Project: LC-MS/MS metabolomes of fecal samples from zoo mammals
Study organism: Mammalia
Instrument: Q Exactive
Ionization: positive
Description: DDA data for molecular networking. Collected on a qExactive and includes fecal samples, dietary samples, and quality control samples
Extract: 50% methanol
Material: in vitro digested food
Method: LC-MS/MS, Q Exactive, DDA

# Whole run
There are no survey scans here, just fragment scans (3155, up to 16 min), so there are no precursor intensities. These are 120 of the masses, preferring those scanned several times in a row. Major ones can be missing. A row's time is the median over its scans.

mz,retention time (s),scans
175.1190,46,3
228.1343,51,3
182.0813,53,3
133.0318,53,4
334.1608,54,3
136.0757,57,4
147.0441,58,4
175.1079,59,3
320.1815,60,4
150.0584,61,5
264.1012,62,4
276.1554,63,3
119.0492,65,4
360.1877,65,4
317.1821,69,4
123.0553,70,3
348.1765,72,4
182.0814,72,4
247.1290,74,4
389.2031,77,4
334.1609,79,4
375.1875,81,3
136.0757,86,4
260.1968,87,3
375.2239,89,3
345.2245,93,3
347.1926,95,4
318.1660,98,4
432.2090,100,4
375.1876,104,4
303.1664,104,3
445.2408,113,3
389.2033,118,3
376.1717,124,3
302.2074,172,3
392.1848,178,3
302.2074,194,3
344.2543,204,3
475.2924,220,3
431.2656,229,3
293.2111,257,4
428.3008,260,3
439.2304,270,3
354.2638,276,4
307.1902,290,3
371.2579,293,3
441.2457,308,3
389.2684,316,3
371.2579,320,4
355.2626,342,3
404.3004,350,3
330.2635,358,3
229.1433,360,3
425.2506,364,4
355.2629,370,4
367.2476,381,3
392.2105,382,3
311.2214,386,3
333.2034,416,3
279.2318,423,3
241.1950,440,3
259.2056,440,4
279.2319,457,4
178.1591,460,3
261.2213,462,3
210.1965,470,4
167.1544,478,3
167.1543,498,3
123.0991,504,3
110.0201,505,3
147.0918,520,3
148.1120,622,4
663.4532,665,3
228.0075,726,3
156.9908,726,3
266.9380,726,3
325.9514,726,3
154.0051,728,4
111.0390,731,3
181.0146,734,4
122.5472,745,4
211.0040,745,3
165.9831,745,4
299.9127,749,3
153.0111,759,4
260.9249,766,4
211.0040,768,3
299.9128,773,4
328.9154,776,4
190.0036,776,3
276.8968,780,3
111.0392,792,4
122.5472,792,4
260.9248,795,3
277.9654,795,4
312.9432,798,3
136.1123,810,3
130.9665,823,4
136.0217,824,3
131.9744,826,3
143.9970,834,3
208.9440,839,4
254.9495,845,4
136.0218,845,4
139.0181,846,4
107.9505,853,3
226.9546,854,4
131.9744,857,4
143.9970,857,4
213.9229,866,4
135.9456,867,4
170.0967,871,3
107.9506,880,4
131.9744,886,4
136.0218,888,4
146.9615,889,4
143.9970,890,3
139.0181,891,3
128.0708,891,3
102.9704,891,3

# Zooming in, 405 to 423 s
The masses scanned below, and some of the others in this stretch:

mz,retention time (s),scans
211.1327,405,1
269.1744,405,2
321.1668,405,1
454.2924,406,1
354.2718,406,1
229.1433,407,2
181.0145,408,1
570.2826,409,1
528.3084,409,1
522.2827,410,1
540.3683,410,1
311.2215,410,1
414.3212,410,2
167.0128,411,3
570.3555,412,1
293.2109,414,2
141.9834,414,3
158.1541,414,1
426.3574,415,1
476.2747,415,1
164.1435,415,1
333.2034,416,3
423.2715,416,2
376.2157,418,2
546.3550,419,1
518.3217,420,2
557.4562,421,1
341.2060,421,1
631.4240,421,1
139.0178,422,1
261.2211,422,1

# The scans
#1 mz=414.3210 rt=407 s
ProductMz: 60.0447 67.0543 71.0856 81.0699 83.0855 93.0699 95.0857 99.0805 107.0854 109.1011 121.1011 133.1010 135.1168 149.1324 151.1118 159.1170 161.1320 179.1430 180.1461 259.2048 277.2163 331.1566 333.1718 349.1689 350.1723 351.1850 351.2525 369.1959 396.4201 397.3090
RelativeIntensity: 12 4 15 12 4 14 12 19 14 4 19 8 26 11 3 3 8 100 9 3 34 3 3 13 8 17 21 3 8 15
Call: Ion C23H44NO5+, likely [M+NH4]+ of C23H40O5; structure open. (p = 0.82).
Annotated peaks:
  71.0856 C5H11+
  81.0699 C6H9+
  93.0699 C7H9+
  95.0857 C7H11+
  99.0805 C6H11O+
  107.0854 C8H11+
  121.1011 C9H13+
  133.1010 C10H13+
  135.1168 C10H15+
  149.1324 C11H17+
  161.1320 C12H17+
  179.1430 C12H19O+
  351.2525 C21H35O4+

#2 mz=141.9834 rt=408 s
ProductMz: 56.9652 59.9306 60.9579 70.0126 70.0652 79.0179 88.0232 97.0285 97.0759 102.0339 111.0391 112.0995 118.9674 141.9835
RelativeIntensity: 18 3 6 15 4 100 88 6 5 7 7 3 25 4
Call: Low-mass fragments fit 79.0179 C5H3O+.

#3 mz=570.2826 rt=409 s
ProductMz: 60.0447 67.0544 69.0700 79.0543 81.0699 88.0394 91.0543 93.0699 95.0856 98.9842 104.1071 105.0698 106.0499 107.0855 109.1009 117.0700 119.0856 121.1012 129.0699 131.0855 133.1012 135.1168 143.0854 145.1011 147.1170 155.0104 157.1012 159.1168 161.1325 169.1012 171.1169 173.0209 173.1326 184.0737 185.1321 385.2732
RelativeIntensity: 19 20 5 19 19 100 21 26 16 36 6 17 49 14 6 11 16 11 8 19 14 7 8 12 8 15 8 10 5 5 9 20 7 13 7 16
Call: Tentatively the lipid LPS 22:6 (C28H44NO9P, [M+H]+). (p = 0.58).
Annotated peaks:
  60.0447 C2H6NO+
  67.0544 C5H7+
  69.0700 C5H9+
  79.0543 C6H7+
  81.0699 C6H9+
  88.0394 C3H6NO2+
  91.0543 C7H7+
  93.0699 C7H9+
  95.0856 C7H11+
  98.9842 H4O4P+
  104.1071 C5H14NO+
  105.0698 C8H9+
  106.0499 C3H8NO3+
  107.0855 C8H11+
  109.1009 C8H13+
  117.0700 C9H9+
  119.0856 C9H11+
  121.1012 C9H13+
  129.0699 C10H9+
  131.0855 C10H11+
  133.1012 C10H13+
  135.1168 C10H15+
  143.0854 C11H11+
  145.1011 C11H13+
  147.1170 C11H15+
  155.0104 C3H8O5P+
  157.1012 C12H13+
  159.1168 C12H15+
  161.1325 C12H17+
  169.1012 C13H13+
  171.1169 C13H15+
  173.0209 C3H10O6P+
  173.1326 C13H17+
  184.0737 C5H15NO4P+
  185.1321 C14H17+
  385.2732 C25H37O3+ (C3H8NO6P lost)

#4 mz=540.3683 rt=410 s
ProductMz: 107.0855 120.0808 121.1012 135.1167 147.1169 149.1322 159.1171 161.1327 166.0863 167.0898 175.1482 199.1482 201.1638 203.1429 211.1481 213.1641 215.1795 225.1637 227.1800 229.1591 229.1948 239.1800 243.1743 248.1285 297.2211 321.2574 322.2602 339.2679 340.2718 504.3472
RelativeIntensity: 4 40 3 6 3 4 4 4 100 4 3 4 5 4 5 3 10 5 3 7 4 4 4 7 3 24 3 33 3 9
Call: [M+H]+ of Phe-DCA (C33H49NO5); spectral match. CC(CCC(=O)NC(Cc1ccccc1)C(=O)O)C1CCC2C3CCC4CC(O)CCC4(C)C3CC(O)C12C Could also be Phe-HDCA (CC(CCC(=O)NC(Cc1ccccc1)C(=O)O)C1CCC2C3CC(O)C4CC(O)CCC4(C)C3CCC12C).
Annotated peaks:
  107.0855 C8H11+
  120.0808 C8H10N+
  121.1012 C9H13+
  135.1167 C10H15+
  147.1169 C11H15+
  149.1322 C11H17+
  159.1171 C12H15+
  161.1327 C12H17+
  166.0863 C9H12NO2+
  175.1482 C13H19+
  199.1482 C15H19+
  201.1638 C15H21+
  203.1429 C14H19O+
  211.1481 C16H19+
  213.1641 C16H21+
  215.1795 C16H23+
  225.1637 C17H21+
  227.1800 C17H23+
  229.1591 C16H21O+
  229.1948 C17H25+
  239.1800 C18H23+
  243.1743 C17H23O+
  248.1285 C14H18NO3+
  297.2211 C21H29O+
  321.2574 C24H33+
  339.2679 C24H35O+
  504.3472 C33H46NO3+ (2 H2O lost)

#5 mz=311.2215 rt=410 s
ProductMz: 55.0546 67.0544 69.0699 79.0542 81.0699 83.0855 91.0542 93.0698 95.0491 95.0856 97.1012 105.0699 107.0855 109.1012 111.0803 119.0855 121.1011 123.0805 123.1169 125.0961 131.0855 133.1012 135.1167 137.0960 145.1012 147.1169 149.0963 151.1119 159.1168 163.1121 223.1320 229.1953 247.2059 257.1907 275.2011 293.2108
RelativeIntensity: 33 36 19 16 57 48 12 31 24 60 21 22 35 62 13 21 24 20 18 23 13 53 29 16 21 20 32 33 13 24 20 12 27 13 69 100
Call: The ion is C18H31O4+. (p = 1.00). Likely class: Fatty Acyls.
Annotated peaks:
  55.0546 C4H7+
  67.0544 C5H7+
  69.0699 C5H9+
  79.0542 C6H7+
  81.0699 C6H9+
  83.0855 C6H11+
  91.0542 C7H7+
  93.0698 C7H9+
  95.0491 C6H7O+
  95.0856 C7H11+
  97.1012 C7H13+
  105.0699 C8H9+
  107.0855 C8H11+
  109.1012 C8H13+
  111.0803 C7H11O+
  119.0855 C9H11+ (C9H20O4 lost)
  121.1011 C9H13+ (C9H18O4 lost)
  123.0805 C8H11O+ (C10H20O3 lost)
  123.1169 C9H15+ (C9H16O4 lost)
  125.0961 C8H13O+ (C10H18O3 lost)
  131.0855 C10H11+
  133.1012 C10H13+ (C8H18O4 lost)
  135.1167 C10H15+ (C8H16O4 lost)
  137.0960 C9H13O+ (C9H18O3 lost)
  145.1012 C11H13+
  147.1169 C11H15+ (C7H16O4 lost)
  149.0963 C10H13O+ (C8H18O3 lost)
  151.1119 C10H15O+ (C8H16O3 lost)
  159.1168 C12H15+
  163.1121 C11H15O+ (C7H16O3 lost)
  223.1320 C13H19O3+ (C5H12O lost)
  229.1953 C17H25+
  247.2059 C17H27O+ (CH2O2 + H2O lost)
  257.1907 C18H25O+ (3 H2O lost)
  275.2011 C18H27O2+ (2 H2O lost)
  293.2108 C18H29O3+ (H2O lost)

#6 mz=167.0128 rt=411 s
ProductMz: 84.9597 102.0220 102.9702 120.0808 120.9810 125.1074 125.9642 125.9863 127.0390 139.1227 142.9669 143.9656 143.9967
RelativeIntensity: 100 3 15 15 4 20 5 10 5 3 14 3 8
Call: Likely inorganic or metal-containing ion. A better scan would help confirm this. (p = 0.78)

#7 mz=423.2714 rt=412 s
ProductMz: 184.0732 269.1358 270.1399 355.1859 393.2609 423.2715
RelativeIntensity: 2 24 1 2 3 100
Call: Ranked ion formulas (unconfirmed): C22H38F3O4+, score 0.12; C22H40NaO6+, score 0.11. Precursor loses CH2O to 393.2609.

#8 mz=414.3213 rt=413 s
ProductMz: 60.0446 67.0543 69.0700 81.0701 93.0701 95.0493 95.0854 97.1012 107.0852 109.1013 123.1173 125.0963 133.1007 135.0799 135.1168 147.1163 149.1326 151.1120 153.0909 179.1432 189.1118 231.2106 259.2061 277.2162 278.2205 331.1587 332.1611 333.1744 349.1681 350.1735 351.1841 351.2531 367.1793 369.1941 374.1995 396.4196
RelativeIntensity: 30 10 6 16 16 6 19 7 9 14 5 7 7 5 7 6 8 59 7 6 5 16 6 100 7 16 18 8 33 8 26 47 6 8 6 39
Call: The ion is C23H44NO5+. A better scan would help confirm this. Much of the strong signal is not assigned to this ion.

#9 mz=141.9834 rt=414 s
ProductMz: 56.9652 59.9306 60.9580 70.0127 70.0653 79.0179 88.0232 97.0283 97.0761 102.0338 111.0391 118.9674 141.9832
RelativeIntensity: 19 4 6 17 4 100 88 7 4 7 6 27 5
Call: Likely inorganic or metal-containing ion. A better scan would help confirm this. (p = 0.78)

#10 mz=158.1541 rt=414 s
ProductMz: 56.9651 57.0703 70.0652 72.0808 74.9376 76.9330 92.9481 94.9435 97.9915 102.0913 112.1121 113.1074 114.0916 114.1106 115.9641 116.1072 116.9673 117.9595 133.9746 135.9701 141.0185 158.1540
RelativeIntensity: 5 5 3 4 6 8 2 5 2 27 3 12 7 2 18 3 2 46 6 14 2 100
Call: Tentative composition C9H20NO+. This spectrum alone may not be enough to confirm it.

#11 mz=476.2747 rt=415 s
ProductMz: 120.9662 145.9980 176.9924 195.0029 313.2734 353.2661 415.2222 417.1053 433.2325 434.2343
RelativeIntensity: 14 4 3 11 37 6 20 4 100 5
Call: [M+Na]+ of LPE 16:0, C21H44NO7P; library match, given at the level the spectrum supports.
Annotated peaks:
  145.9980 C2H6NNaO3P+
  176.9924 C3H7NaO5P+
  195.0029 C3H9NaO6P+
  313.2734 C19H37O3+ (C2H7NNaO4P lost)
  353.2661 C19H38NaO4+ (C2H6NO3P lost)
  415.2222 C19H37NaO6P+ (C2H7NO lost)
  433.2325 C19H39NaO7P+ (C2H5N lost)

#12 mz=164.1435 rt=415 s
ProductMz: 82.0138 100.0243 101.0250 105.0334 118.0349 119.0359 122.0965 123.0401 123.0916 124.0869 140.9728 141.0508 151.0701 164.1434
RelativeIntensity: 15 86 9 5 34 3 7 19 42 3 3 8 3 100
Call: Tentative composition C11H18N+. This spectrum alone may not be enough to confirm it. Much of the strong signal is not assigned to this ion.

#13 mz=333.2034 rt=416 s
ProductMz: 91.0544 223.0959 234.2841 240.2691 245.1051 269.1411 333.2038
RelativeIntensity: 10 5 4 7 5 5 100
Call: Tentative composition C18H30NaO4+. A better scan would help confirm this.

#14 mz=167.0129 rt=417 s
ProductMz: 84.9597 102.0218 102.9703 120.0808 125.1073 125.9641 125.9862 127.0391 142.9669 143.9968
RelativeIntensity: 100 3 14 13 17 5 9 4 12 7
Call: Likely inorganic or metal-containing ion. A better scan would help confirm this. (p = 0.78)

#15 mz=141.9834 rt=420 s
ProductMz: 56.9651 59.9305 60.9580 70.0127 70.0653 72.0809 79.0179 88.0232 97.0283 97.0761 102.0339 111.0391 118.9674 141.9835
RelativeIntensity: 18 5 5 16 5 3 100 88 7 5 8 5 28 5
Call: Low-mass fragments fit 79.0179 C5H3O+.

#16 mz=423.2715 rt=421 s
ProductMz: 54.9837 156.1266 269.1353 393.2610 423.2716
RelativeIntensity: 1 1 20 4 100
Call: Tentative composition C22H40NaO6+. (p = 0.59).
Annotated peaks:
  269.1353 C12H22NaO5+ (C10H18O lost)
  393.2610 C21H38NaO5+ (CH2O lost)
  423.2716 C22H40NaO6+ (precursor)

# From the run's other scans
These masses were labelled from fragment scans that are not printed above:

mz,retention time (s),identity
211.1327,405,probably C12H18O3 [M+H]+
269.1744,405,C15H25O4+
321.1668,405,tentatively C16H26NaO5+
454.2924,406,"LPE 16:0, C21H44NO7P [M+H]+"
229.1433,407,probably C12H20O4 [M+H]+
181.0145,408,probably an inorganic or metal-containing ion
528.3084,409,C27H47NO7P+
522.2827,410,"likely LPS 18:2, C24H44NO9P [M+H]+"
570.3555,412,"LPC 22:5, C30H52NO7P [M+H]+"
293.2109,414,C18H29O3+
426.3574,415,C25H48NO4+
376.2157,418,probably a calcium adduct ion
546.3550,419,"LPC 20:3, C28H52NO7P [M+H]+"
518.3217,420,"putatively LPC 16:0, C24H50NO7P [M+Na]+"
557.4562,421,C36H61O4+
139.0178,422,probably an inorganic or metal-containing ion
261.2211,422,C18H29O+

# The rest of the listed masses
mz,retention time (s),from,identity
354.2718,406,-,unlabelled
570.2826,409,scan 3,"tentatively LPS 22:6, C28H44NO9P [M+H]+"
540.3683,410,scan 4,"putatively Phe-DCA or an isomer, C33H49NO5 [M+H]+"
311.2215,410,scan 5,C18H31O4+
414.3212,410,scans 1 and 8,probably C23H40O5 [M+NH4]+
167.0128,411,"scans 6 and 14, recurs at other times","probably an inorganic or metal-containing ion (perhaps background, or a peak's tail)"
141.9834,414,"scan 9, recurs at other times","probably an inorganic or metal-containing ion (perhaps background, or a peak's tail)"
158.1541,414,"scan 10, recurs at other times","tentatively C9H20NO+ (perhaps background, or a peak's tail)"
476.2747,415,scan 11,"putatively LPE 16:0, C21H44NO7P [M+Na]+"
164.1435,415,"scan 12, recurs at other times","tentatively C11H18N+ (the spectrum may be mixed) (perhaps background, or a peak's tail)"
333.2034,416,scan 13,tentatively C18H30NaO4+
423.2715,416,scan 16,tentatively C22H40NaO6+
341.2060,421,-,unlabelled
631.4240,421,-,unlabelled